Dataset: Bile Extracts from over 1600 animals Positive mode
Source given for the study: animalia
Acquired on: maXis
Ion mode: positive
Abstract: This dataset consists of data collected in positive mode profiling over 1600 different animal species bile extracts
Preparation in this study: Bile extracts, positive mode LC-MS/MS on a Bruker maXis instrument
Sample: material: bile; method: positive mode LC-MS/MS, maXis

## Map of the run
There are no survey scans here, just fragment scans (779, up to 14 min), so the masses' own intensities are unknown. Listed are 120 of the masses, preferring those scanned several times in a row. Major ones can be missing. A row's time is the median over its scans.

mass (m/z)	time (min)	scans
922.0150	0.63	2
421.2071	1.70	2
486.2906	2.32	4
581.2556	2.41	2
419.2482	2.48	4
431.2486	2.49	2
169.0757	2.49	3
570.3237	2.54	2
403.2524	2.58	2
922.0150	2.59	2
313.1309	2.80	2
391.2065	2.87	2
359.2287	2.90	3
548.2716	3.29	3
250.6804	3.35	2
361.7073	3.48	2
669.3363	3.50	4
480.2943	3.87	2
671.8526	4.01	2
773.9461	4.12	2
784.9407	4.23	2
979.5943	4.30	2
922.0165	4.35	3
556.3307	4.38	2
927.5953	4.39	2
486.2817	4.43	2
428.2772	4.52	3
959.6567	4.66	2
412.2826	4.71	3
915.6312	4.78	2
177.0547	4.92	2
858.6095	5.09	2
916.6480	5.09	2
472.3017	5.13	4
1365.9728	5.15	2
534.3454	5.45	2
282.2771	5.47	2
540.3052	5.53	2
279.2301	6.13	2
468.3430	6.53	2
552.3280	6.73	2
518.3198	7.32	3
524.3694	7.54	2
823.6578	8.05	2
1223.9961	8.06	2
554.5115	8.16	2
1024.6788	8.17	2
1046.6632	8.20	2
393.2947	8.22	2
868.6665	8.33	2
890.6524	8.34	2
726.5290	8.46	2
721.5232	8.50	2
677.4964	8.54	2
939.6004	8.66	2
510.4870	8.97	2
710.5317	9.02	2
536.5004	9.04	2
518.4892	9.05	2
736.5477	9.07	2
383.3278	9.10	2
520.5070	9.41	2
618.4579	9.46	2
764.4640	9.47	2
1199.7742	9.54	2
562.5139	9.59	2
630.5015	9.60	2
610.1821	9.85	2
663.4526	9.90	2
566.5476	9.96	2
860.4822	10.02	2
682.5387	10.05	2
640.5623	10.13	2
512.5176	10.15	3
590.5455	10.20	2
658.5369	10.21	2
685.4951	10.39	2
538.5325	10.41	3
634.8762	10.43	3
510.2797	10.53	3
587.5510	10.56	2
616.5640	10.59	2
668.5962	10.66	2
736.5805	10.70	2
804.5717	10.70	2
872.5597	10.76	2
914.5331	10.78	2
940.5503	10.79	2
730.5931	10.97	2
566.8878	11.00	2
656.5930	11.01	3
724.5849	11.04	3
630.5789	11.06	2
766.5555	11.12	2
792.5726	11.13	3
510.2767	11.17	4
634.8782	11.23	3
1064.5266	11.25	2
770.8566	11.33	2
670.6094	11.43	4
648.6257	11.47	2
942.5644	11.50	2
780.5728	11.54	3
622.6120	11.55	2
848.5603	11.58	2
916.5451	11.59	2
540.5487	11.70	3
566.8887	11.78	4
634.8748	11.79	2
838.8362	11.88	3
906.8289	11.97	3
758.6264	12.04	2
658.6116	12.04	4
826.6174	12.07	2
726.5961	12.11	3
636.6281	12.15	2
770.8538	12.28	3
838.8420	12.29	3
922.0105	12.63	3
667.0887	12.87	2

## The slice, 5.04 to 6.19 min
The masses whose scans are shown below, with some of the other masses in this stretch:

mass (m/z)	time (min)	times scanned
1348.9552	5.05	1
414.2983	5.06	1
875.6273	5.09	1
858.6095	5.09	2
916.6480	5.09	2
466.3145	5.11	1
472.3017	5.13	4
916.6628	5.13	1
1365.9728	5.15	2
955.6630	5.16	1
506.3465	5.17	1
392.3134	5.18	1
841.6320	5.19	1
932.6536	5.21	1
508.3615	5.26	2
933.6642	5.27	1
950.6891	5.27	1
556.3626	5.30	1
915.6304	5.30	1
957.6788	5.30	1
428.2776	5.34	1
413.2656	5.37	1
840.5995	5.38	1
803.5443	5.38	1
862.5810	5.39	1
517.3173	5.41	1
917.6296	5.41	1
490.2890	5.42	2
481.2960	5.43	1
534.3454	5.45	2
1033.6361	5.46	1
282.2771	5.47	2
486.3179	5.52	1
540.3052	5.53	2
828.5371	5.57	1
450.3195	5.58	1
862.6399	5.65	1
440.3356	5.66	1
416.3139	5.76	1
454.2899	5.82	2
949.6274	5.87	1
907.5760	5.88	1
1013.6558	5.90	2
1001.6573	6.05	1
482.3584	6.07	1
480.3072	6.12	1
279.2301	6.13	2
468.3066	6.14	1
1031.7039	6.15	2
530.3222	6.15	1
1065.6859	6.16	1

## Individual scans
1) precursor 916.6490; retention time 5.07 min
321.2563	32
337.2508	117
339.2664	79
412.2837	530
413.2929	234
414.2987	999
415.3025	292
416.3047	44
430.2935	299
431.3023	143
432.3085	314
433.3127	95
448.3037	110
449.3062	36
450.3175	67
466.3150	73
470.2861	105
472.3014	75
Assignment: Best ion formula, uncertain: C52H90N3O10+. This ion alone may not settle the call. (p = 0.78)

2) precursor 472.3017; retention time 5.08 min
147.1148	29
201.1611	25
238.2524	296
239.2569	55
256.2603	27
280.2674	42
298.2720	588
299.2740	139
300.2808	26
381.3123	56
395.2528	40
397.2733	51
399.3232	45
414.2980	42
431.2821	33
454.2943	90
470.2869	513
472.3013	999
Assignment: Mass differences fit H2O to 454.2943. Tentatively glycodeoxycholic acid, CC(CCC(=O)NCC(=O)O)C1CCC2C3CCC4CC(O)CCC4(C)C3CC(O)C12C or a related isomer (C26H43NO5, [M+Na]+). (p = 0.62). Class: Steroids and steroid derivatives.
Chance of each structure for C26H43NO5 [M+Na]+: glycodeoxycholic acid, CC(CCC(=O)NCC(=O)O)C1CCC2C3CCC4CC(O)CCC4(C)C3CC(O)C12C 22%; Glycohyodeoxycholic acid, CC(CCC(=O)NCC(=O)O)C1CCC2C3CC(O)C4CC(O)CCC4(C)C3CCC12C 13%; Glycoursodeoxycholic acid, CC(CCC(=O)NCC(=O)O)C1CCC2C3C(O)CC4CC(O)CCC4(C)C3CCC12C 6%; CC(=O)NC1CCC2(C)C(C1)CC(O)C1C2CC(O)C2(C)C(C(C)CCC(=O)O)CCC12 4%; other 55%

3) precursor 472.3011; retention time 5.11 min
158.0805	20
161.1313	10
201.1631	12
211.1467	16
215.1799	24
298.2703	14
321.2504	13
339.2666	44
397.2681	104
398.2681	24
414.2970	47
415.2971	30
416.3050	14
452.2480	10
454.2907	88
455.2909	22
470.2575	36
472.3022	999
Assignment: Mass differences fit H2O to 454.2907, C2H5NO2 to 397.2681. Tentatively glycodeoxycholic acid, CC(CCC(=O)NCC(=O)O)C1CCC2C3CCC4CC(O)CCC4(C)C3CC(O)C12C (C26H43NO5, [M+Na]+). (p = 0.60). Class: Steroids and steroid derivatives.
Chance of each structure for C26H43NO5 [M+Na]+: glycodeoxycholic acid, CC(CCC(=O)NCC(=O)O)C1CCC2C3CCC4CC(O)CCC4(C)C3CC(O)C12C 60%; CC(CCC(=O)NCC(=O)O)C1CCC2C3C(O)CC4CCCCC4(C)C3CC(O)C12C (in silico) 3%; other 37%

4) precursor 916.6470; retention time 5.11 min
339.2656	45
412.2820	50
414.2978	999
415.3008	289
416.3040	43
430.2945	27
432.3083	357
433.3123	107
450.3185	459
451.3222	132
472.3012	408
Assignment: Best ion formula, uncertain: C52H90N3O10+. This ion alone may not settle the call. (p = 0.55)

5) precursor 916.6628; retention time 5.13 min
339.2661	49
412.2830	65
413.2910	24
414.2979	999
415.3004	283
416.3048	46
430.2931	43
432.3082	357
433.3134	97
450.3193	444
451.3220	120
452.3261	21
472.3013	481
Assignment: Appears at about the same time as scan 2, and together they fit one molecule, C26H43NO5, as [M+Na]+ there and [2M+NH4]+ here. That would make the ion C52H90N3O10+.

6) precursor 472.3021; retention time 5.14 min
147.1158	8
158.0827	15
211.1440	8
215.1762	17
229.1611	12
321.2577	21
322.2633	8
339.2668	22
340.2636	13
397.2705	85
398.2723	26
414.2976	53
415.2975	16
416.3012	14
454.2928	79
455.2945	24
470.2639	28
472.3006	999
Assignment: Mass differences fit H2O to 454.2928, C2H5NO2 to 397.2705, C5H8O4 to 340.2636. Tentatively glycodeoxycholic acid, CC(CCC(=O)NCC(=O)O)C1CCC2C3CCC4CC(O)CCC4(C)C3CC(O)C12C (C26H43NO5, [M+Na]+). (p = 0.61). Class: Steroids and steroid derivatives.
Chance of each structure for C26H43NO5 [M+Na]+: glycodeoxycholic acid, CC(CCC(=O)NCC(=O)O)C1CCC2C3CCC4CC(O)CCC4(C)C3CC(O)C12C 61%; CC(CCC(=O)NCC(=O)O)C1CCC2C3C(O)CC4CCCCC4(C)C3CC(O)C12C (in silico) 3%; other 36%

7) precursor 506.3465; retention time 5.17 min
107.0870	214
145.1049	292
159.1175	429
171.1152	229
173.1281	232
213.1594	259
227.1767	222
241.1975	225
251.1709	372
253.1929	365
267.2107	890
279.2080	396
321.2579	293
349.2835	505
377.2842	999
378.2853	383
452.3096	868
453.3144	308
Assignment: Best ion formula, uncertain: C29H48NO6+. (p = 0.52)

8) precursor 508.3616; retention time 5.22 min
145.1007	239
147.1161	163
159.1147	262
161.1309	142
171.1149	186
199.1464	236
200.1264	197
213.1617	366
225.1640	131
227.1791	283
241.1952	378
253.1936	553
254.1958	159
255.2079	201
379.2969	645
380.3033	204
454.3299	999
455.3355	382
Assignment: Level 3: related to the [M+H]+ ion of Anhydroscymnol, CC(CCC1OCC1CO)C1CCC2C3C(O)CC4CC(O)CCC4(C)C3CC(O)C12C, with +C2H3NO (+57.0215 Da). Likely C29H49NO6, observed as [M+H]+. The scaffold is a hypothesis.

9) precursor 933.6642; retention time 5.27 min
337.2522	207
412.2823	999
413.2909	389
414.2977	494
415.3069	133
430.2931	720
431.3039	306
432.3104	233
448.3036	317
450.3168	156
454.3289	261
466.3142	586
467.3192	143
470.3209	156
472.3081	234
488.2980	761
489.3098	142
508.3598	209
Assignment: Best ion formula, uncertain: C54H93O12+. (p = 0.88) Class: Steroids and steroid derivatives. This ion alone may not settle the call.

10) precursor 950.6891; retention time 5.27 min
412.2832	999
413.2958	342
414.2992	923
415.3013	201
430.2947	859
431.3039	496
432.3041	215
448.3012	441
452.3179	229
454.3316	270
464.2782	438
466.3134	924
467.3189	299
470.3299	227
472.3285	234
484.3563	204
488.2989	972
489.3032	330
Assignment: Best ion formula, uncertain: C54H96NO12+. (p = 0.88) Class: Steroids and steroid derivatives. This ion alone may not settle the call.

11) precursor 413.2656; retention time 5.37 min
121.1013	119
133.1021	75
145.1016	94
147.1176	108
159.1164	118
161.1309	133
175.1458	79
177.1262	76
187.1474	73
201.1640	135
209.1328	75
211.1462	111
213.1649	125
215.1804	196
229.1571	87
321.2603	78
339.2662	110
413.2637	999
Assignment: Mass differences fit C2H2O3 to 339.2662. Best ion formula, uncertain: C24H38NaO4+. This ion alone may not settle the call. (p = 0.78)

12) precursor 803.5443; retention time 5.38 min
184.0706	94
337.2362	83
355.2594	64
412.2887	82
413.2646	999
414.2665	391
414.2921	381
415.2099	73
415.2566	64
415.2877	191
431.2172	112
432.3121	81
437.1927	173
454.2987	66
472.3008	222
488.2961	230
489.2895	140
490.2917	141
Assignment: Best ion formula, uncertain: C48H76NaO8+. (p = 0.54)

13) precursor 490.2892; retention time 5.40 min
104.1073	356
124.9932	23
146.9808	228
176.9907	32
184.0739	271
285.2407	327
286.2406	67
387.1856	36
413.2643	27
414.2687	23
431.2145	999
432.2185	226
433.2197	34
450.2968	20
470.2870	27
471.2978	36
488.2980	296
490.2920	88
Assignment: Level 3: C22H46NO7P | [M+Na]+ | LPC 14:0 or isomer. Class: lysophosphatidylcholine.

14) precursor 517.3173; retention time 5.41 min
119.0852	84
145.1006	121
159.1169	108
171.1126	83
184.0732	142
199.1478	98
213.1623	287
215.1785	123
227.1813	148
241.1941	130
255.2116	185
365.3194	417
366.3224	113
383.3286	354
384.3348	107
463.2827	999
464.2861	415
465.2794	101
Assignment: Mass differences fit 3 H2O to 463.2827. Likely formula C27H48O7S ([M+H]+, ion C27H49O7S+). (p = 0.88). Class: Steroids and steroid derivatives.
Chance of each structure for C27H48O7S [M+H]+: CC(CCCC(C)C1CCC2C3C(O)CC4CC(O)CCC4(C)C3CC(O)C12C)COS(=O)(=O)O (in silico) 13%; other 87%

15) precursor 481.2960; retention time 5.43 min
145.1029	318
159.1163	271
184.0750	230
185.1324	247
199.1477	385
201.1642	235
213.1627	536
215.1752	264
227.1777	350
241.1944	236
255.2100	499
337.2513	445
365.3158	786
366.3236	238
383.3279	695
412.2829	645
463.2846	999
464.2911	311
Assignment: Elutes with scan 14, and the two masses fit one molecule, C27H48O7S, as [M+H]+ there and [M+H-2H2O]+ here. So this ion is probably C27H45O5S+.

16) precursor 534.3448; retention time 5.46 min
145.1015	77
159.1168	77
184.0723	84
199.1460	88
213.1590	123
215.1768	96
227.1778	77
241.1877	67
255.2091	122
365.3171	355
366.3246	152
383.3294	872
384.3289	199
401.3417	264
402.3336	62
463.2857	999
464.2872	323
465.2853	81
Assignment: Comes out with scan 14, and the two masses fit one molecule, C27H48O7S, as [M+H]+ there and [M+NH4]+ here. The ion is then C27H52NO7S+.

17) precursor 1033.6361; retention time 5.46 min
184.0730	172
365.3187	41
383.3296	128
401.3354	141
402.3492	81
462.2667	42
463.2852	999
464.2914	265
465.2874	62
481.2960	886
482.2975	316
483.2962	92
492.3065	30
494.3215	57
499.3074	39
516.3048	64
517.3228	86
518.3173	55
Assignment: Likely formula C27H48O7S ([2M+H]+, ion C54H97O14S2+). This ion alone may not settle the call. (p = 0.78)

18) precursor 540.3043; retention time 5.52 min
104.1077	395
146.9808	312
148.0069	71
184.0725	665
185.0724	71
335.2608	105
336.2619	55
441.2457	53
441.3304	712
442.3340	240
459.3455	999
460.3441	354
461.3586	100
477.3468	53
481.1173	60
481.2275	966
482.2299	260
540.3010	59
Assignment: Mass differences fit C3H9N to 481.2275. Best ion formula, uncertain: C28H47NO7P+. This scan alone may not settle the call. Some main peaks are unassigned, so the spectrum may be mixed.

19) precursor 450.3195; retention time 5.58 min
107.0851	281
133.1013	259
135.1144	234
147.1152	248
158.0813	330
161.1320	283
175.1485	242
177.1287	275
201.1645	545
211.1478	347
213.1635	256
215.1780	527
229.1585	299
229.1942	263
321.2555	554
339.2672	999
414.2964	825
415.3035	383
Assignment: Mass differences fit 2 H2O to 414.2964. [M+H]+ of C26H43NO5, probably Glycoursodeoxycholic acid, CC(CCC(=O)NCC(=O)O)C1CCC2C3C(O)CC4CC(O)CCC4(C)C3CCC12C. (p = 0.82). Class: Steroids and steroid derivatives.
Chance of each structure for C26H43NO5 [M+H]+: Glycoursodeoxycholic acid, CC(CCC(=O)NCC(=O)O)C1CCC2C3C(O)CC4CC(O)CCC4(C)C3CCC12C 82%; glycodeoxycholic acid, CC(CCC(=O)NCC(=O)O)C1CCC2C3CCC4CC(O)CCC4(C)C3CC(O)C12C 3%; other 15%

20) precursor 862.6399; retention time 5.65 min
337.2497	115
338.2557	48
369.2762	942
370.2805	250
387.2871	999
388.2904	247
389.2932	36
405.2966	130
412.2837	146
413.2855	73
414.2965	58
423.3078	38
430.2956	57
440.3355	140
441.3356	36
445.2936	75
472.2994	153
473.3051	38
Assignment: Best ion formula, uncertain: C50H88NO10+. This ion alone may not settle the call. (p = 0.88)

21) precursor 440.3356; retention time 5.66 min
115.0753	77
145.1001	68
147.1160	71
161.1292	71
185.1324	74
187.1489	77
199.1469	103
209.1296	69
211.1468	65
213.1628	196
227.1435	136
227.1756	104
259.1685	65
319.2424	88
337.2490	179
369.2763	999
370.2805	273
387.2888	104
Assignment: Likely Cholic Acid, Methyl Ester, COC(=O)CCC(C)C1CCC2C3C(O)CC4CC(O)CCC4(C)C3CC(O)C12C or a close isomer (C25H42O5, [M+NH4]+). (p = 0.90). Class: Steroids and steroid derivatives.
Chance of each structure for C25H42O5 [M+NH4]+: Cholic Acid, Methyl Ester, COC(=O)CCC(C)C1CCC2C3C(O)CC4CC(O)CCC4(C)C3CC(O)C12C 27%; CC(CC(C)C1CCC2C3C(O)CC4CC(O)CCC4(C)C3CC(O)C12C)C(=O)O 6%; COC(=O)CCC(C)C1CC(O)C2C3C(O)CC4CC(O)CCC4(C)C3CCC12C 3%; other 64%

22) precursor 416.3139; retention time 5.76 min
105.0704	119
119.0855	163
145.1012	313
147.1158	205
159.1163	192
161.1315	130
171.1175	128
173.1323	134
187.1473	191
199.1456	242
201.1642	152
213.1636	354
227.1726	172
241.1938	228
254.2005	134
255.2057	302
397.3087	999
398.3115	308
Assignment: Best ion formula, uncertain: C26H42NO3+. (p = 0.89) Class: Steroids and steroid derivatives.

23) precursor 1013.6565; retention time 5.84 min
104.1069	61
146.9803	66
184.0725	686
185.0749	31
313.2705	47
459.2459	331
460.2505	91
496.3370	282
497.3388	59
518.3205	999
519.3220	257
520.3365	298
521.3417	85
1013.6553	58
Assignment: Composition C48H100N2NaO14P2+; not identified further. (p = 0.99) Class: Glycerophospholipids.

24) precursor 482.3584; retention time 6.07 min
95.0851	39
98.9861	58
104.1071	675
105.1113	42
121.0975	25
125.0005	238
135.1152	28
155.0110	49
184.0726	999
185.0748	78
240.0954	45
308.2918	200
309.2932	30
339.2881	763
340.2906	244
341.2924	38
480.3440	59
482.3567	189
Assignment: Probably LPC O-16:0, C24H52NO6P, as [M+H]+. (p = 0.73)

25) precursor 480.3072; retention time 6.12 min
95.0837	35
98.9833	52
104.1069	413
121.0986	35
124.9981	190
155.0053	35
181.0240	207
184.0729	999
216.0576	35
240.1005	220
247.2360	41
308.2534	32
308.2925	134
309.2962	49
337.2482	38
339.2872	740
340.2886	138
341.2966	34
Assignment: Mass differences fit C2H8NO4P to 339.2872. Composition C23H47NO7P+; not identified further. (p = 0.95) Class: Glycerophospholipids. This scan alone may not settle the call.

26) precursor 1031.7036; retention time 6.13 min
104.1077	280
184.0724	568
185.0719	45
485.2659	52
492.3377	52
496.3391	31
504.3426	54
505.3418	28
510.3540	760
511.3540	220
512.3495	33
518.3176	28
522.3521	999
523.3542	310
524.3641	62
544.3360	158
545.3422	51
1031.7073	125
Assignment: Best ion formula, uncertain: C49H106N2NaO14P2+. This ion alone may not settle the call. (p = 0.63)

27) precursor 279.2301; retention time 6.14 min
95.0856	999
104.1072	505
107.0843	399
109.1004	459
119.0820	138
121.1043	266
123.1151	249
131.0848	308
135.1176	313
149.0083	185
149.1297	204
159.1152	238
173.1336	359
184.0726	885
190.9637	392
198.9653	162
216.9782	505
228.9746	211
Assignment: Small ions: 135.1176 C10H15+, 104.1072 C5H14NO+. No formula scored well. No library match.

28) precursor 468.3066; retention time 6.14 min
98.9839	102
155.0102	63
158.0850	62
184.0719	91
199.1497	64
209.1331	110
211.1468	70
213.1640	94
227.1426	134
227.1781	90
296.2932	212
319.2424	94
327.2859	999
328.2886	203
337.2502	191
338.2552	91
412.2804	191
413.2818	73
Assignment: Mass differences fit C2H8NO4P to 327.2859. Best ion formula, uncertain: C22H47NO7P+. (p = 0.80) Class: Glycerophospholipids.

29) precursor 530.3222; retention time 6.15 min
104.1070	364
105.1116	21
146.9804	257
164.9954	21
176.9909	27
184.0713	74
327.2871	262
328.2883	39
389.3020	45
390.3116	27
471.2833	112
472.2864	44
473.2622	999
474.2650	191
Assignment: Probably LPE 22:4, C27H48NO7P, as [M+H]+. This scan alone may not settle the call. (p = 0.71)

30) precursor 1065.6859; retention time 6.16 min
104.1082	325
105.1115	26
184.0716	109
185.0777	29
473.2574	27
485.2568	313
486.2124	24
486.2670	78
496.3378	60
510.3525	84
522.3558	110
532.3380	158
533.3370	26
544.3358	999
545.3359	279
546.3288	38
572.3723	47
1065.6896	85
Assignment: Composition C52H104N2NaO14P2+; not identified further. Some main peaks are unassigned, so the spectrum may be mixed.

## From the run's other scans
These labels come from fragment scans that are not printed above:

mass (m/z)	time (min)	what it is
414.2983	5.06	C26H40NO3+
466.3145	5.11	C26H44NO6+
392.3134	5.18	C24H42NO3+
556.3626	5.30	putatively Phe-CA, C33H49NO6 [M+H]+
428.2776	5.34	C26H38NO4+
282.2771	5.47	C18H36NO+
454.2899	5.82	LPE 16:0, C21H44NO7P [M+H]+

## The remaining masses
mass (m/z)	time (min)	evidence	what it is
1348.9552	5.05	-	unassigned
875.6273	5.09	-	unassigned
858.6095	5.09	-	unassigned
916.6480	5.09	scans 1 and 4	tentatively C52H90N3O10+
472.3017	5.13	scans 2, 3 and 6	tentatively glycodeoxycholic acid or an isomer, C26H43NO5 [M+Na]+
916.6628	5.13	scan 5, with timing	probably [2M+NH4]+ of the molecule that gives 472.3017 (tentatively glycodeoxycholic acid or an isomer)
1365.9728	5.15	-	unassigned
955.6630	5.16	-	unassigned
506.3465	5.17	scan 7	tentatively C29H48NO6+
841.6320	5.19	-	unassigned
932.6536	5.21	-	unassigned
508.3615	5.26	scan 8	probably C29H49NO6 [M+H]+
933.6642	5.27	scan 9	tentatively C54H93O12+
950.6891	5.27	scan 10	tentatively C54H96NO12+
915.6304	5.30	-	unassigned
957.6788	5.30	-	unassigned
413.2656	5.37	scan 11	tentatively C24H38NaO4+
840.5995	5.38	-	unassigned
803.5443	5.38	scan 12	tentatively C48H76NaO8+
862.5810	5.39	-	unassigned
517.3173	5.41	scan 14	probably C27H48O7S [M+H]+
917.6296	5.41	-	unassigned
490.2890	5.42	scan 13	tentatively LPC 14:0 or an isomer, C22H46NO7P [M+Na]+
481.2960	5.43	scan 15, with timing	probably [M+H-2H2O]+ of the molecule that gives 517.3173 (C27H48O7S)
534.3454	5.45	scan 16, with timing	probably [M+NH4]+ of the molecule that gives 517.3173 (C27H48O7S)
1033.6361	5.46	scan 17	probably C27H48O7S [2M+H]+
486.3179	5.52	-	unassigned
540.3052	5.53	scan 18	tentatively C28H47NO7P+ (the spectrum may be mixed)
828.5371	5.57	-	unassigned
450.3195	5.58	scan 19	likely Glycoursodeoxycholic acid, C26H43NO5 [M+H]+
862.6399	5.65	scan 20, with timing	probably [2M+NH4]+ of the molecule that gives 440.3356 (likely Cholic Acid, Methyl Ester or an isomer)
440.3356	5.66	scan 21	likely Cholic Acid, Methyl Ester or an isomer, C25H42O5 [M+NH4]+
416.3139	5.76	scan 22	tentatively C26H42NO3+
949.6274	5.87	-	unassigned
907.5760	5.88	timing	probably [2M+H]+ of the molecule that gives 454.2899 (LPE 16:0)
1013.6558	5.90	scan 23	C48H100N2NaO14P2+
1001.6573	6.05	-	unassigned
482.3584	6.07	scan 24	likely LPC O-16:0, C24H52NO6P [M+H]+
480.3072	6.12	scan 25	probably C23H47NO7P+
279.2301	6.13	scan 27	unassigned
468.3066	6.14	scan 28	tentatively C22H47NO7P+
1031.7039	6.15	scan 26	tentatively C49H106N2NaO14P2+
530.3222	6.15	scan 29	likely LPE 22:4, C27H48NO7P [M+H]+
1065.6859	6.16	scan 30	probably C52H104N2NaO14P2+ (the spectrum may be mixed)

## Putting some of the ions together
- At 5.13 min, 2 masses probably come from one molecule, tentatively glycodeoxycholic acid or an isomer (C26H43NO5): 472.3017 [M+Na]+ and 916.6628 [2M+NH4]+.
- At 5.41 min, 3 masses probably come from one molecule, C27H48O7S: 517.3173 [M+H]+, 534.3454 [M+NH4]+ and 481.2960 [M+H-2H2O]+.
- At 5.66 min, 2 masses probably come from one molecule, likely Cholic Acid, Methyl Ester or an isomer (C25H42O5): 440.3356 [M+NH4]+ and 862.6399 [2M+NH4]+.
- At 5.82 min, 2 masses probably come from one molecule, LPE 16:0 (C21H44NO7P): 454.2899 [M+H]+ and 907.5760 [2M+H]+.